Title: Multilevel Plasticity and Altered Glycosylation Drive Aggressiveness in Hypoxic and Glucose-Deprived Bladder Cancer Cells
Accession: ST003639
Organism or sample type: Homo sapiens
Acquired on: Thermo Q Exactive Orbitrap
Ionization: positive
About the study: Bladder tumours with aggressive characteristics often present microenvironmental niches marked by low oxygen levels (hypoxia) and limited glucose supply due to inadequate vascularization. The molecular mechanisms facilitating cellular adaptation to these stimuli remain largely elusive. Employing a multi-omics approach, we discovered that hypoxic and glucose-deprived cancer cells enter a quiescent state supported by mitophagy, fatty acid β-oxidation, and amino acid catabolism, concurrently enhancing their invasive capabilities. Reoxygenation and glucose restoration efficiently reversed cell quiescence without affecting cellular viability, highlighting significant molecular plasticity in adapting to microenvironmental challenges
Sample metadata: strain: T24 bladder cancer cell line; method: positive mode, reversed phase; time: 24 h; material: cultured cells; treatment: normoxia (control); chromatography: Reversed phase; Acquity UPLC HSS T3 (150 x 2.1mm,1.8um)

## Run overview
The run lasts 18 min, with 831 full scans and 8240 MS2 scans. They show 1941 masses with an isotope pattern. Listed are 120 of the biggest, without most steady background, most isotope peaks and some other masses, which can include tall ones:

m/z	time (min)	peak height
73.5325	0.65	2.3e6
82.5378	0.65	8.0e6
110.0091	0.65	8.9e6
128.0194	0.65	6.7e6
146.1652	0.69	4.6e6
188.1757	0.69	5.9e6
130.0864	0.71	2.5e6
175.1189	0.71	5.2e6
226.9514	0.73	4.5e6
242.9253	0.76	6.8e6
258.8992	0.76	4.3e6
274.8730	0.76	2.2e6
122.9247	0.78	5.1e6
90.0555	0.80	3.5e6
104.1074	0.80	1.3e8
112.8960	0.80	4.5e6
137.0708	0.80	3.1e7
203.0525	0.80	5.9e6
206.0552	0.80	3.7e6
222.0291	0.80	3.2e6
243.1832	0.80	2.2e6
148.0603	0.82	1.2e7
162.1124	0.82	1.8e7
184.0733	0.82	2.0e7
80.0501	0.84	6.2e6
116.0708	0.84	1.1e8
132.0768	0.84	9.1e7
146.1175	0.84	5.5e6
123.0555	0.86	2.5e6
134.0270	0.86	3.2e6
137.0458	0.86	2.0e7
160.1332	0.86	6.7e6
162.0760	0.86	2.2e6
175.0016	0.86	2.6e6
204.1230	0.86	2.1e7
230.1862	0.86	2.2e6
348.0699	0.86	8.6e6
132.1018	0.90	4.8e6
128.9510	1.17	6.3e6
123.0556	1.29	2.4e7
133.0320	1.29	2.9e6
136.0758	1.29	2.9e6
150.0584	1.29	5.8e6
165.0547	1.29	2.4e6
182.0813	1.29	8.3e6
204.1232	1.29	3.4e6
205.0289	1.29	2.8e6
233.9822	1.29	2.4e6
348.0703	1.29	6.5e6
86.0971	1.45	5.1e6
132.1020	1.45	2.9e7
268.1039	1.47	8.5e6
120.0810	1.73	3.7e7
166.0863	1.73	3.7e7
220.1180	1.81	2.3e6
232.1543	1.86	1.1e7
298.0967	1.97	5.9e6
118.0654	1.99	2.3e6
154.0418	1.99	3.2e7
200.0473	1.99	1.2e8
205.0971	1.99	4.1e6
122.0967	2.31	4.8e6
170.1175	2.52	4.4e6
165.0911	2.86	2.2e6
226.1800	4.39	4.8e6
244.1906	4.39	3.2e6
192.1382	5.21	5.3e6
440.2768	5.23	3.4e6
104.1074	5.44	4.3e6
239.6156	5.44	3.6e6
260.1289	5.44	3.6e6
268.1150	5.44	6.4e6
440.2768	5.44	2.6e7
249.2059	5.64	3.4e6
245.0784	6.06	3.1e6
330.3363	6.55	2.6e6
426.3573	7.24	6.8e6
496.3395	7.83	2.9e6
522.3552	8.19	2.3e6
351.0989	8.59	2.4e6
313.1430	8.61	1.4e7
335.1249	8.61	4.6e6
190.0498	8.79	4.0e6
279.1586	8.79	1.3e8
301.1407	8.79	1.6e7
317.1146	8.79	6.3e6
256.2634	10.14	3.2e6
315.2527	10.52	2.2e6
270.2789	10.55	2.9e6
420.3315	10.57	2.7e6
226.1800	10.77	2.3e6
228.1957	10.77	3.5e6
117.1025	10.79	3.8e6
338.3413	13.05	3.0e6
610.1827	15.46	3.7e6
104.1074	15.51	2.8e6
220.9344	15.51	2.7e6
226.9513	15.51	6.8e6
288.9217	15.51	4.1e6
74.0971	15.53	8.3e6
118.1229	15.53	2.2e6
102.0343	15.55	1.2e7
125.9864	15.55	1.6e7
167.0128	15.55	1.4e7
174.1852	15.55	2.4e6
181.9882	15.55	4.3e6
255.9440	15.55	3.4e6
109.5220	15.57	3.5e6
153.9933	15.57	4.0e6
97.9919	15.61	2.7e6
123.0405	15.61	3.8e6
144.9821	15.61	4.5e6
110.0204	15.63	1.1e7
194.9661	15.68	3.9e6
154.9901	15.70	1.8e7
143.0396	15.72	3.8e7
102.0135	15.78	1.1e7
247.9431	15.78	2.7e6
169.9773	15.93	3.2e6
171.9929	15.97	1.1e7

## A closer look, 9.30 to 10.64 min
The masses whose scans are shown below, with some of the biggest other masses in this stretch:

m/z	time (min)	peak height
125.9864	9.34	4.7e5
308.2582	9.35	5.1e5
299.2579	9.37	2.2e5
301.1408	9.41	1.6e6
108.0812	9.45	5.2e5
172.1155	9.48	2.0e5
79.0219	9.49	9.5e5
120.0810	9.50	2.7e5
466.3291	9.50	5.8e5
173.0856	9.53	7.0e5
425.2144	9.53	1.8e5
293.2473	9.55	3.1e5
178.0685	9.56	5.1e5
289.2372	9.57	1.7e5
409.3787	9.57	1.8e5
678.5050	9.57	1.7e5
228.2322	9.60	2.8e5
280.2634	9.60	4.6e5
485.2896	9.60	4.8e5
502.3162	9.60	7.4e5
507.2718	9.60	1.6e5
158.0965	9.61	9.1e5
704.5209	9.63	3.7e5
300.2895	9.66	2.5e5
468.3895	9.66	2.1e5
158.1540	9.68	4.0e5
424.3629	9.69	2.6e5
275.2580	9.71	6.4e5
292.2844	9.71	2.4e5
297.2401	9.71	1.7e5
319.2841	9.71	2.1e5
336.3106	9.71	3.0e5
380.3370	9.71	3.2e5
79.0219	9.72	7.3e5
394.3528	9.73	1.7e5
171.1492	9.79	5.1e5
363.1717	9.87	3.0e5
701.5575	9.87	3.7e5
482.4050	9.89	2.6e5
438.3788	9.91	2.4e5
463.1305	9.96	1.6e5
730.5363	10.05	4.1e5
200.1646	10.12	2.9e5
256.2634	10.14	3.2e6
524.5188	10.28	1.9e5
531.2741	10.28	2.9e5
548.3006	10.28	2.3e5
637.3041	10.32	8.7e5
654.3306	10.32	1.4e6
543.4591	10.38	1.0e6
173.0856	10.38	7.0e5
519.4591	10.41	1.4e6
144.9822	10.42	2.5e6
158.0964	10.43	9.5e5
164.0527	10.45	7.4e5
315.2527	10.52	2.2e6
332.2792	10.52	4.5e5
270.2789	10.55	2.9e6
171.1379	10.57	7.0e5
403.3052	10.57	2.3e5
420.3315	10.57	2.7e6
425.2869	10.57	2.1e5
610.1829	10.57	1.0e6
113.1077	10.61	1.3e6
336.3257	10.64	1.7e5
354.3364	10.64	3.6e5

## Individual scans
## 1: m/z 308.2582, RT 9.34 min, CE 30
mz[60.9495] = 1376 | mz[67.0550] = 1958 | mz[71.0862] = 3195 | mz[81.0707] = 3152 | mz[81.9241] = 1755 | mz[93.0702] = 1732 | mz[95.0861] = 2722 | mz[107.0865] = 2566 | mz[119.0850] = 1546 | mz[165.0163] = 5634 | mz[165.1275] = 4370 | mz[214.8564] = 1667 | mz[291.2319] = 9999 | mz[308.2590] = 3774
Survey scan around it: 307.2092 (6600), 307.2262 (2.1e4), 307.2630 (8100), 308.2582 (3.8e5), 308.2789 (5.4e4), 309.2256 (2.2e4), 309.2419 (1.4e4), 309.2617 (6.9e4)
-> Ion formula C19H34NO2+; adduct and structure open. Confidence 0.99.
Peak assignments: 67.0550 C5H7+; 71.0862 C5H11+; 81.0707 C6H9+; 93.0702 C7H9+; 95.0861 C7H11+; 107.0865 C8H11+; 165.1275 C11H17O+ loss of C8H17NO; 291.2319 C19H31O2+ loss of NH3; 308.2590 C19H34NO2+ precursor

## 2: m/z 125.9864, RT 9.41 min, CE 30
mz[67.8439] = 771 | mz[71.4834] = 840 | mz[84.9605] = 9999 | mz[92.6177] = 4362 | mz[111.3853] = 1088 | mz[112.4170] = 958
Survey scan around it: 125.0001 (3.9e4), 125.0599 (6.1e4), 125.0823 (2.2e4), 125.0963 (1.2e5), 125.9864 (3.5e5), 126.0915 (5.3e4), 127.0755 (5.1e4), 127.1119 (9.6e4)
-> Likely inorganic or metal-containing ion. This scan alone may not settle the call. Confidence 0.74.

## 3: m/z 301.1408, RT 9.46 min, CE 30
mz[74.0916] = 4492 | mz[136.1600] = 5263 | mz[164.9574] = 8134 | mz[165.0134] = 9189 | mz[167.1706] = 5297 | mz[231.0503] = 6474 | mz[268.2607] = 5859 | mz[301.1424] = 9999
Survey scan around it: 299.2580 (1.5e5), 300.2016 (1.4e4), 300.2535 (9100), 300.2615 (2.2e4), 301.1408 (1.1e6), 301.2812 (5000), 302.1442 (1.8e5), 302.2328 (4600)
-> Tentative composition C16H22NaO4+. This scan alone may not settle the call. Some main peaks are unassigned, so the spectrum may be mixed.

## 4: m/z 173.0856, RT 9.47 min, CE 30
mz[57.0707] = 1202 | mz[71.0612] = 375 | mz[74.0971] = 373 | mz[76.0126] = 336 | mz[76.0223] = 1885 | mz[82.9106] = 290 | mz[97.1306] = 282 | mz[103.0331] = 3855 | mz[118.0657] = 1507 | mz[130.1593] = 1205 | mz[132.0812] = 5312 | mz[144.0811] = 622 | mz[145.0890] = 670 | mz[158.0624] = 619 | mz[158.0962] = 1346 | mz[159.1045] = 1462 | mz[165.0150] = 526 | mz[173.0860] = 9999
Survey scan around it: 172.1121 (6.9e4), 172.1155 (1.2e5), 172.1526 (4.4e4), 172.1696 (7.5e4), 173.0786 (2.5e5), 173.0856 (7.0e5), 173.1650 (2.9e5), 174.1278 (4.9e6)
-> Tentative composition C6H13N4S+.

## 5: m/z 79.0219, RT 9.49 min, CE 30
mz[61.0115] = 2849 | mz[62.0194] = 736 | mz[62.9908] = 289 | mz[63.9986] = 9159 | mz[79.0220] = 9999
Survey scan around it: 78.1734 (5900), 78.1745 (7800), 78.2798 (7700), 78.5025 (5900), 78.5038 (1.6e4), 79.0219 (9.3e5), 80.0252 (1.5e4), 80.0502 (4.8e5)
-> Tentative composition C2H7OS+. Confidence 0.90.
Peak assignments: 61.0115 C2H5S+ loss of H2O; 79.0220 C2H7OS+ precursor
Ranked candidates for C2H6OS [M+H]+: Dimethyl sulfoxide, C[S+](C)[O-] (41%); 2-Mercaptoethanol, OCCS (4%); something else (55%)

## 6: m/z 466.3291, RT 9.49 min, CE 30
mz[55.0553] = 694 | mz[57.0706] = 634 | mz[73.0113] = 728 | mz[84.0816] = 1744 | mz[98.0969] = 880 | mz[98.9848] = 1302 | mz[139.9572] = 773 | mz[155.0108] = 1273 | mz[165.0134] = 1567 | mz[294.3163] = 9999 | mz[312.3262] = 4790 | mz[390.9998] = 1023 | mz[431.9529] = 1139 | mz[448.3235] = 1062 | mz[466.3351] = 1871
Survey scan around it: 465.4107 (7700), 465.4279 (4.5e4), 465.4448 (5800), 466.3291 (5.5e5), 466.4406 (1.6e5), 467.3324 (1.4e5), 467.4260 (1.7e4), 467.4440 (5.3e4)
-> Likely formula C23H48NO6P ([M+H]+, ion C23H49NO6P+). Confidence 0.90. Class: Glycerophospholipids.
Peak assignments: 55.0553 C4H7+; 57.0706 C4H9+; 84.0816 C5H10N+; 98.0969 C6H12N+; 98.9848 H4O4P+; 155.0108 C3H8O5P+; 294.3163 C20H40N+ loss of C3H9O6P; 312.3262 C20H42NO+ loss of C3H7O5P; 466.3351 C23H49NO6P+ precursor
Ranked candidates for C23H48NO6P [M+H]+: CCCCCCCCC=CCCCCCCCCNCCOP(=O)(O)OCC(O)CO (in silico) (9%); CCCCCCCCC=CCCCCCCCCC(CN)OP(=O)(O)OCC(O)CO (7%); something else (84%)

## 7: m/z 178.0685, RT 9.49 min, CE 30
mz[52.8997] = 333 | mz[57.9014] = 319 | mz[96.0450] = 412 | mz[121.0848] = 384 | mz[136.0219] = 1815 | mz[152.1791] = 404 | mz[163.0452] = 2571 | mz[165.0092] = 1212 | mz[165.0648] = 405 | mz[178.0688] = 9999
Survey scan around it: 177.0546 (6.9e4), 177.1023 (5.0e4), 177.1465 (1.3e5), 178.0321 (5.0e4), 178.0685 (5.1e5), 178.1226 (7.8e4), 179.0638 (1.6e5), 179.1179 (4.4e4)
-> Ion formula C10H12NS+; adduct and structure open. This scan alone may not settle the call. Confidence 0.97.
Peak assignments: 136.0219 C7H6NS+ loss of C3H6; 163.0452 C9H9NS+•; 178.0688 C10H12NS+ precursor

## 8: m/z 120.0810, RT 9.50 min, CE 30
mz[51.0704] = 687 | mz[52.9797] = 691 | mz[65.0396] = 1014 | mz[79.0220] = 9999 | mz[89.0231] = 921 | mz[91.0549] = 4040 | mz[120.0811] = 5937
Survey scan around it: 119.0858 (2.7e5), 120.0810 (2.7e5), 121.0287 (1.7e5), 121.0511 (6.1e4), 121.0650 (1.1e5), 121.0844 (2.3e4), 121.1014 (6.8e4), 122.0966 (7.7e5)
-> Ion formula C8H10N+; adduct and structure open. This scan alone may not settle the call.

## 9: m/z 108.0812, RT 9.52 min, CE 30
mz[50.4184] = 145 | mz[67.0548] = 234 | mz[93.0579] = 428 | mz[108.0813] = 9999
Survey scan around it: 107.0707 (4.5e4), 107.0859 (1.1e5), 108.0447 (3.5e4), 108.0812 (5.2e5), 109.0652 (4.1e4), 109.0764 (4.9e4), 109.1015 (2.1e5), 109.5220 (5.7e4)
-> Ion formula C7H10N+; adduct and structure open. Confidence 1.00.
Peak assignments: 67.0548 C5H7+ loss of C2H3N; 93.0579 C6H7N+•; 108.0813 C7H10N+ precursor

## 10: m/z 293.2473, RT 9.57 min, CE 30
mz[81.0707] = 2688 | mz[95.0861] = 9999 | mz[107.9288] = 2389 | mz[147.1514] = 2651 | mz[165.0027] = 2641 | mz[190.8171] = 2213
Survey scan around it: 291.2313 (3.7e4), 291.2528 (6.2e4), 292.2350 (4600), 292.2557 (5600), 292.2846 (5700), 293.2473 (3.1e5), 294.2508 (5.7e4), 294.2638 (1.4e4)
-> Tentative composition C19H33O2+. Confidence 0.86.
Peak assignments: 81.0707 C6H9+; 95.0861 C7H11+ loss of C12H22O2
Ranked candidates for C19H32O2 [M+H]+: COC1CCC2C3CCC4CC(O)CCC4C3CCC12C (10%); something else (90%)

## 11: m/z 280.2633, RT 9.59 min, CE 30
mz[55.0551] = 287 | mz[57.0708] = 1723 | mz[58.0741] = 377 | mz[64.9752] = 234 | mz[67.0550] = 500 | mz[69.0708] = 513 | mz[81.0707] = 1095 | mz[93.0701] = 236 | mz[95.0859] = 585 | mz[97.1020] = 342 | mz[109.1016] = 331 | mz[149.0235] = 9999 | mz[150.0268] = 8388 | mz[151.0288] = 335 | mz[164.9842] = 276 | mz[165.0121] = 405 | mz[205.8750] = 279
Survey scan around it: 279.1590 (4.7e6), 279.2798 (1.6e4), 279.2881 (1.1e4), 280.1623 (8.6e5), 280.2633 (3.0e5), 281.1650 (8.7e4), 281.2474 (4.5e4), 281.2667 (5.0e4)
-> Tentative composition C18H34NO+. Some main peaks are unassigned, so the spectrum may be mixed. The spectrum may be mixed.

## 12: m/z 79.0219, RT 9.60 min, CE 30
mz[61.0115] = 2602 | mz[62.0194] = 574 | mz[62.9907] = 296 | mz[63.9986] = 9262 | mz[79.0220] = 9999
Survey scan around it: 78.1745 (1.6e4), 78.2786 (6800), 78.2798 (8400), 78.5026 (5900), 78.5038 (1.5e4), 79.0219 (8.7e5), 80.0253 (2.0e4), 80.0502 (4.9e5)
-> Tentative composition C2H7OS+. Confidence 0.90.
Peak assignments: 61.0115 C2H5S+ loss of H2O; 79.0220 C2H7OS+ precursor
Ranked candidates for C2H6OS [M+H]+: Dimethyl sulfoxide, C[S+](C)[O-] (41%); 2-Mercaptoethanol, OCCS (4%); something else (55%)

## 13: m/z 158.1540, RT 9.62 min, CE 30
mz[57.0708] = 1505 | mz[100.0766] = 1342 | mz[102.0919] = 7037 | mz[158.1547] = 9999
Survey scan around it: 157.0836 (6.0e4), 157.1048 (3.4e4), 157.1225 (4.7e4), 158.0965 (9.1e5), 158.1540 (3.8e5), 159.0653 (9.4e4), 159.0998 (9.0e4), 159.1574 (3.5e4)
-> Likely formula C9H19NO ([M+H]+, ion C9H20NO+). Confidence 0.72. The spectrum may be mixed.
Peak assignments: 57.0708 C4H9+ loss of C5H11NO; 100.0766 C5H10NO+ loss of C4H10; 102.0919 C5H12NO+ loss of C4H8; 158.1547 C9H20NO+ precursor
Ranked candidates for C9H19NO [M+H]+: N,N-dibutylformamide, CCCCN(C=O)CCCC (38%); N-tert-butyl-2,2-dimethylpropanamide, CC(C)(C)NC(=O)C(C)(C)C (3%); 3-(tert-butylamino)pentan-2-one, CCC(NC(C)(C)C)C(C)=O (3%); something else (56%)

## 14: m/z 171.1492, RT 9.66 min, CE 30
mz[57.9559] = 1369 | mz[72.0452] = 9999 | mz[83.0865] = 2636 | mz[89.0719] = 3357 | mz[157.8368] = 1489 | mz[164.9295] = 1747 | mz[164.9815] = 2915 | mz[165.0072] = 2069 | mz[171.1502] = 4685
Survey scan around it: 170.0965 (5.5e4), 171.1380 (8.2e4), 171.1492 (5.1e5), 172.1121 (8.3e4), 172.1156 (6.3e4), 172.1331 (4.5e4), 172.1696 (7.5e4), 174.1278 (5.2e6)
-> Likely formula C9H18N2O ([M+H]+, ion C9H19N2O+). This scan alone may not settle the call. Confidence 0.92.
Peak assignments: 72.0452 C3H6NO+ loss of C6H13N; 83.0865 C6H11+ loss of C3H8N2O; 89.0719 C3H9N2O+ loss of C6H10; 171.1502 C9H19N2O+ precursor
Ranked candidates for C9H18N2O [M+H]+: 3-Cyclohexyl-1,1-dimethylurea, CN(C)C(=O)NC1CCCCC1 (21%); something else (79%)

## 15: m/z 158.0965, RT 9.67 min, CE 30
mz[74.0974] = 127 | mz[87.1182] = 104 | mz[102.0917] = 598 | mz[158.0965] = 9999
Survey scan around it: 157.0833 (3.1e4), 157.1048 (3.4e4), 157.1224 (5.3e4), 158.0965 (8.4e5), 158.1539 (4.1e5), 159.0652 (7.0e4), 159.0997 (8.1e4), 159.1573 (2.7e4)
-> Tentative composition C11H12N+. This scan alone may not settle the call.

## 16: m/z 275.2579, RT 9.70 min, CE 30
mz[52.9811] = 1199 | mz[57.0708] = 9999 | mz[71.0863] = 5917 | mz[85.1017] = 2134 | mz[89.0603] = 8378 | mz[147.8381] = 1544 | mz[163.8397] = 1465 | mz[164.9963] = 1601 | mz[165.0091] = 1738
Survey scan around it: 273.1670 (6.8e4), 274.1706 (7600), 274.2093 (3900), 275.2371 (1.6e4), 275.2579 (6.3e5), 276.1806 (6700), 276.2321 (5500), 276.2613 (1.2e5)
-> Ion formula C16H35O3+; adduct and structure open. Confidence 0.99.
Peak assignments: 57.0708 C4H9+; 71.0863 C5H11+; 85.1017 C6H13+ loss of C10H22O3
Ranked candidates for C16H34O3 [M+H]+: 2-(2-dodecoxyethoxy)ethanol, CCCCCCCCCCCCOCCOCCO (22%); 2-[2-(9-methylundecoxy)ethoxy]ethanol, CCC(C)CCCCCCCCOCCOCCO (3%); something else (75%)

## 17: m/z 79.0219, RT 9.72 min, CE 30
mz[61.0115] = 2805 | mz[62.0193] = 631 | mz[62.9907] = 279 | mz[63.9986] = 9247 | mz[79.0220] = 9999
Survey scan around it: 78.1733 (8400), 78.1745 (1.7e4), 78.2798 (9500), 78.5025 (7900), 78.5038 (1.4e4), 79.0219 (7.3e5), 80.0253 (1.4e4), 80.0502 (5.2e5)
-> Tentative composition C2H7OS+. Confidence 0.90.
Peak assignments: 61.0115 C2H5S+ loss of H2O; 79.0220 C2H7OS+ precursor
Ranked candidates for C2H6OS [M+H]+: Dimethyl sulfoxide, C[S+](C)[O-] (41%); 2-Mercaptoethanol, OCCS (4%); something else (55%)

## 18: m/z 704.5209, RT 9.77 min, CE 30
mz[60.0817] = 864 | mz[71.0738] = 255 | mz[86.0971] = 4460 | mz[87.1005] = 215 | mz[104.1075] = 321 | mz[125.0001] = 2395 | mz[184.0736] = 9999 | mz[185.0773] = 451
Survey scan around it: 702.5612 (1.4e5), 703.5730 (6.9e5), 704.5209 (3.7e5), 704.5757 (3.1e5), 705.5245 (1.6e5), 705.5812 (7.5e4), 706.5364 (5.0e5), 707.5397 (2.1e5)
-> Level 3: PC 30:1 | C38H74NO8P | [M+H]+. Only the total of carbons and double bonds is known.
Peak assignments: 60.0817 C3H10N+; 86.0971 C5H12N+; 125.0001 C2H6O4P+; 184.0736 C5H15NO4P+

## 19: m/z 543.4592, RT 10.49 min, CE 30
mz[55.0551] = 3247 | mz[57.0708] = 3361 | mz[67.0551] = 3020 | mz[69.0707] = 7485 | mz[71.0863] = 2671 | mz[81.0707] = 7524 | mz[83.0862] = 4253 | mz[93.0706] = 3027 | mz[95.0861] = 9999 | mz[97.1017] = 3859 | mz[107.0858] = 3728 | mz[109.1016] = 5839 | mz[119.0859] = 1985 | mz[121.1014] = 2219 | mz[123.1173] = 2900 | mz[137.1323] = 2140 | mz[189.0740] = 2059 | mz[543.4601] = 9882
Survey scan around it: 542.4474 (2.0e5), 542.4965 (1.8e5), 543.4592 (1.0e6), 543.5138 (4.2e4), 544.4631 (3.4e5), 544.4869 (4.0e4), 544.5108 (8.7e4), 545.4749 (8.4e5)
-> Small ions: 123.1173 C9H15+, 121.1014 C9H13+, 119.0859 C9H11+, 109.1016 C8H13+, 107.0858 C8H11+, 97.1017 C7H13+, 95.0861 C7H11+, 93.0706 C7H9+, 83.0862 C6H11+, 81.0707 C6H9+, 71.0863 C5H11+, 69.0707 C5H9+, 67.0551 C5H7+, 55.0551 C4H7+.

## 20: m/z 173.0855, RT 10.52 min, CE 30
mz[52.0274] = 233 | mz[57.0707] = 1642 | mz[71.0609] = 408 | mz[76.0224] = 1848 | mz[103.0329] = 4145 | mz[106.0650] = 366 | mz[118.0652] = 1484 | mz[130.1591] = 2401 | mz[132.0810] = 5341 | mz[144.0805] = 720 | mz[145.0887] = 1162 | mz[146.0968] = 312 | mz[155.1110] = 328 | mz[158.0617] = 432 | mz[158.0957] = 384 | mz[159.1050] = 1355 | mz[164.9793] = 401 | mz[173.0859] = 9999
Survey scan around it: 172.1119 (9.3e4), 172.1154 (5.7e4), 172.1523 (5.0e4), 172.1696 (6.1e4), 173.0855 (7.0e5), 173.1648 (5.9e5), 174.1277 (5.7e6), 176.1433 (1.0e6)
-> Tentative composition C6H13N4S+.

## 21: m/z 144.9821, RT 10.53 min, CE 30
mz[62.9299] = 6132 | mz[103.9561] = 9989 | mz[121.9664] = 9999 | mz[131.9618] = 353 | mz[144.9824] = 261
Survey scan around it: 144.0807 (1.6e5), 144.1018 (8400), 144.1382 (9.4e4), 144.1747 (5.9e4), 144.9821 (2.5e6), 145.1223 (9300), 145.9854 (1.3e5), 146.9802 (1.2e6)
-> Likely inorganic or metal-containing ion. Confidence 0.80.

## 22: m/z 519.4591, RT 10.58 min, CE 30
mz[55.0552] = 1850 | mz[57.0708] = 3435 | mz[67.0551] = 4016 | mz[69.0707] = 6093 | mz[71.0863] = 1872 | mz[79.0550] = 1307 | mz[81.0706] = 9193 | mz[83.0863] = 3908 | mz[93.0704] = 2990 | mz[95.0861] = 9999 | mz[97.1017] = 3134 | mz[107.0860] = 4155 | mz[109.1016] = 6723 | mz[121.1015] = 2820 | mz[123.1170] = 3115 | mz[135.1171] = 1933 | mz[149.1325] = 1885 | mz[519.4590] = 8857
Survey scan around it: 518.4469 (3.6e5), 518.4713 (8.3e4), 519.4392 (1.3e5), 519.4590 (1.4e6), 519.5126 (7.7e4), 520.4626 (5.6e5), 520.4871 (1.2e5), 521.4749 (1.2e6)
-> Tentative formulas, best first: C34H63OS+, score 0.41. Small ions: 149.1325 C11H17+, 135.1171 C10H15+, 123.1170 C9H15+, 121.1015 C9H13+, 109.1016 C8H13+, 107.0860 C8H11+, 97.1017 C7H13+, 95.0861 C7H11+, 93.0704 C7H9+, 83.0863 C6H11+, 81.0706 C6H9+, 79.0550 C6H7+, 71.0863 C5H11+, 69.0707 C5H9+, 67.0551 C5H7+.

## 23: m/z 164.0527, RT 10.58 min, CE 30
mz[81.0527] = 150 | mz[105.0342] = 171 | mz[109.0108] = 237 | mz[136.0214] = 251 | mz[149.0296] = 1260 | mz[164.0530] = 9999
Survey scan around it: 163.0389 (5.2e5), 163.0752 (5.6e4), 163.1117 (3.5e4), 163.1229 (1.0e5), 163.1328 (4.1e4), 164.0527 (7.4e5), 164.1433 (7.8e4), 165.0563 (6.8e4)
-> Tentatively 2-ethyl-1,3-benzothiazole, CCc1nc2ccccc2s1 (C9H9NS, [M+H]+). Confidence 0.69.
Peak assignments: 109.0108 C6H5S+ loss of C3H5N; 136.0214 C7H6NS+ loss of C2H4; 149.0296 C8H7NS+•; 164.0530 C9H10NS+ precursor
Ranked candidates for C9H9NS [M+H]+: 2-ethyl-1,3-benzothiazole, CCc1nc2ccccc2s1 (69%); something else (31%)

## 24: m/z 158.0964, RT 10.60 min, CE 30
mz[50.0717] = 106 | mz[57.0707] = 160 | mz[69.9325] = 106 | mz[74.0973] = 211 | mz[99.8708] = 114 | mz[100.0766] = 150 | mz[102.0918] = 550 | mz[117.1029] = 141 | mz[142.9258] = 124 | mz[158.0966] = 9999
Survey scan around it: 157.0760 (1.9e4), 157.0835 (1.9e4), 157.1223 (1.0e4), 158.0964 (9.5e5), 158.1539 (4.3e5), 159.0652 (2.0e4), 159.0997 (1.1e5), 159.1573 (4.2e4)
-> Tentative composition C11H12N+. This scan alone may not settle the call.

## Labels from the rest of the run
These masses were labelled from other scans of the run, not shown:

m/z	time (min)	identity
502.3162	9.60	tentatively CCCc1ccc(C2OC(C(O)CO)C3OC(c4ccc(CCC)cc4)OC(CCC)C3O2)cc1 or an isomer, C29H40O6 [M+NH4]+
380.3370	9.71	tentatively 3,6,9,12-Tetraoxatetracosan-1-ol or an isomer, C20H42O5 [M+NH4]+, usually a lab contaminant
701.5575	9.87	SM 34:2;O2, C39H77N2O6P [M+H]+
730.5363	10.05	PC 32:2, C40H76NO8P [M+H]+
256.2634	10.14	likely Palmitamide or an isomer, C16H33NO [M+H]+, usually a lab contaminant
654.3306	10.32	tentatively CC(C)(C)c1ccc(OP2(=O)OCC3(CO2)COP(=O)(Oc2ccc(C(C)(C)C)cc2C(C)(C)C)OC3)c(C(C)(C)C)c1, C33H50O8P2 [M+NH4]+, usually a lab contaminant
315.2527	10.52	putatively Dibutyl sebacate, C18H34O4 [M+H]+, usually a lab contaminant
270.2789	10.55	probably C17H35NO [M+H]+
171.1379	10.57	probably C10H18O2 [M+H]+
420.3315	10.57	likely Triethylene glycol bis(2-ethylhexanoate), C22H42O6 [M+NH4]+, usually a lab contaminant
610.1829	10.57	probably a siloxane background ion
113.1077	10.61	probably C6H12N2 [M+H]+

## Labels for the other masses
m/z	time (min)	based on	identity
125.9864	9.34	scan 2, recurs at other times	probably an inorganic or metal-containing ion (perhaps background, or a peak's tail)
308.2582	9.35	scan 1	C19H34NO2+
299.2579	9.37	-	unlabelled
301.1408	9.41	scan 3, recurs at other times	tentatively C16H22NaO4+ (the spectrum may be mixed) (perhaps background, or a peak's tail)
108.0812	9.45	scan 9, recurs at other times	C7H10N+ (perhaps background, or a peak's tail)
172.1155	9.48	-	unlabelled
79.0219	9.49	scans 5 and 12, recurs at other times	tentatively C2H7OS+ (perhaps background, or a peak's tail)
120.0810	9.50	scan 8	probably C8H10N+
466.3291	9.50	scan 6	probably C23H48NO6P [M+H]+
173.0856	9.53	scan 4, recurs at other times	tentatively C6H13N4S+ (perhaps background, or a peak's tail)
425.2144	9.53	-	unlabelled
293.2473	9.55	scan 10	tentatively C19H33O2+
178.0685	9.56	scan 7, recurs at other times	probably C10H12NS+ (perhaps background, or a peak's tail)
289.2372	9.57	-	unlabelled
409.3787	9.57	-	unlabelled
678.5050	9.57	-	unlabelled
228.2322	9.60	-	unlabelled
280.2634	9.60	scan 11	tentatively C18H34NO+ (the spectrum may be mixed)
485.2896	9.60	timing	probably [M+H]+ of the molecule that gives 502.3162 (C29H40O6)
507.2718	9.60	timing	probably [M+Na]+ of the molecule that gives 502.3162 (C29H40O6)
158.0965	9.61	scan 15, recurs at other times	tentatively C11H12N+ (perhaps background, or a peak's tail)
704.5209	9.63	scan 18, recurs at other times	PC 30:1, C38H74NO8P [M+H]+ (perhaps background, or a peak's tail)
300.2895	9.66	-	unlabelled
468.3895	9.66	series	likely an ethoxylated polymer, one of a series with steps of C2H4O
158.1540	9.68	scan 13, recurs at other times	probably C9H19NO [M+H]+ (the spectrum may be mixed) (perhaps background, or a peak's tail)
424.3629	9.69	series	likely an ethoxylated polymer, one of a series with steps of C2H4O
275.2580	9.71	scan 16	C16H35O3+, which with 297.2401 and 292.2844 fits [M+H]+ of C16H34O3
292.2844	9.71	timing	probably [M+NH4]+ of the molecule that gives 275.2580 (C16H34O3)
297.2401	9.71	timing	probably [M+Na]+ of the molecule that gives 275.2580 (C16H34O3)
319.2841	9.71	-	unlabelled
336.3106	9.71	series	likely an ethoxylated polymer, one of a series with steps of C2H4O
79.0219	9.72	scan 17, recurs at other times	tentatively C2H7OS+ (perhaps background, or a peak's tail)
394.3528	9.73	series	likely an ethoxylated polymer, one of a series with steps of C2H4O
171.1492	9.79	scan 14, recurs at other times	probably C9H18N2O [M+H]+ (perhaps background, or a peak's tail)
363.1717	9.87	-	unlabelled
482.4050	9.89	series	likely an ethoxylated polymer, one of a series with steps of C2H4O
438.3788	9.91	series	likely an ethoxylated polymer, one of a series with steps of C2H4O
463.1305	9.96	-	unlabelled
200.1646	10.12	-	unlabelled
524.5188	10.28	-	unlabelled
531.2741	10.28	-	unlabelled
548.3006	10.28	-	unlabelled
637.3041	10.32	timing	probably [M+H]+ of the molecule that gives 654.3306 (C33H50O8P2), usually a lab contaminant
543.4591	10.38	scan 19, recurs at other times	unlabelled (perhaps background, or a peak's tail)
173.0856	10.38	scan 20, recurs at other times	tentatively C6H13N4S+ (perhaps background, or a peak's tail)
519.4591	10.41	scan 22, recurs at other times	unlabelled (perhaps background, or a peak's tail)
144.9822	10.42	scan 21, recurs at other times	probably an inorganic or metal-containing ion (perhaps background, or a peak's tail)
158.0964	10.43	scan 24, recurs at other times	tentatively C11H12N+ (perhaps background, or a peak's tail)
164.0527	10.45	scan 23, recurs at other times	tentatively 2-ethyl-1,3-benzothiazole, C9H9NS [M+H]+ (perhaps background, or a peak's tail)
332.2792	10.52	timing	probably [M+NH4]+ of the molecule that gives 315.2527 (putatively Dibutyl sebacate), usually a lab contaminant
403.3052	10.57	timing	probably [M+H]+ of the molecule that gives 420.3315 (likely Triethylene glycol bis(2-ethylhexanoate)), usually a lab contaminant
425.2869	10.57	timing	probably [M+Na]+ of the molecule that gives 420.3315 (likely Triethylene glycol bis(2-ethylhexanoate)), usually a lab contaminant
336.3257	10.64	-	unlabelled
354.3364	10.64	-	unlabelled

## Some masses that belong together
- At 9.60 min, 3 masses probably come from one molecule, tentatively CCCc1ccc(C2OC(C(O)CO)C3OC(c4ccc(CCC)cc4)OC(CCC)C3O2)cc1 or an isomer (C29H40O6): 502.3162 [M+NH4]+, 485.2896 [M+H]+ and 507.2718 [M+Na]+.
- At 9.71 min, 3 masses probably come from one molecule, C16H34O3: 275.2580 [M+H]+, 297.2401 [M+Na]+ and 292.2844 [M+NH4]+.
- At 10.32 min, 2 masses probably come from one molecule, tentatively CC(C)(C)c1ccc(OP2(=O)OCC3(CO2)COP(=O)(Oc2ccc(C(C)(C)C)cc2C(C)(C)C)OC3)c(C(C)(C)C)c1 (C33H50O8P2), usually a lab contaminant: 654.3306 [M+NH4]+ and 637.3041 [M+H]+.
- At 10.52 min, 2 masses probably come from one molecule, putatively Dibutyl sebacate (C18H34O4), usually a lab contaminant: 315.2527 [M+H]+ and 332.2792 [M+NH4]+.
- At 10.57 min, 3 masses probably come from one molecule, likely Triethylene glycol bis(2-ethylhexanoate) (C22H42O6), usually a lab contaminant: 420.3315 [M+NH4]+, 403.3052 [M+H]+ and 425.2869 [M+Na]+.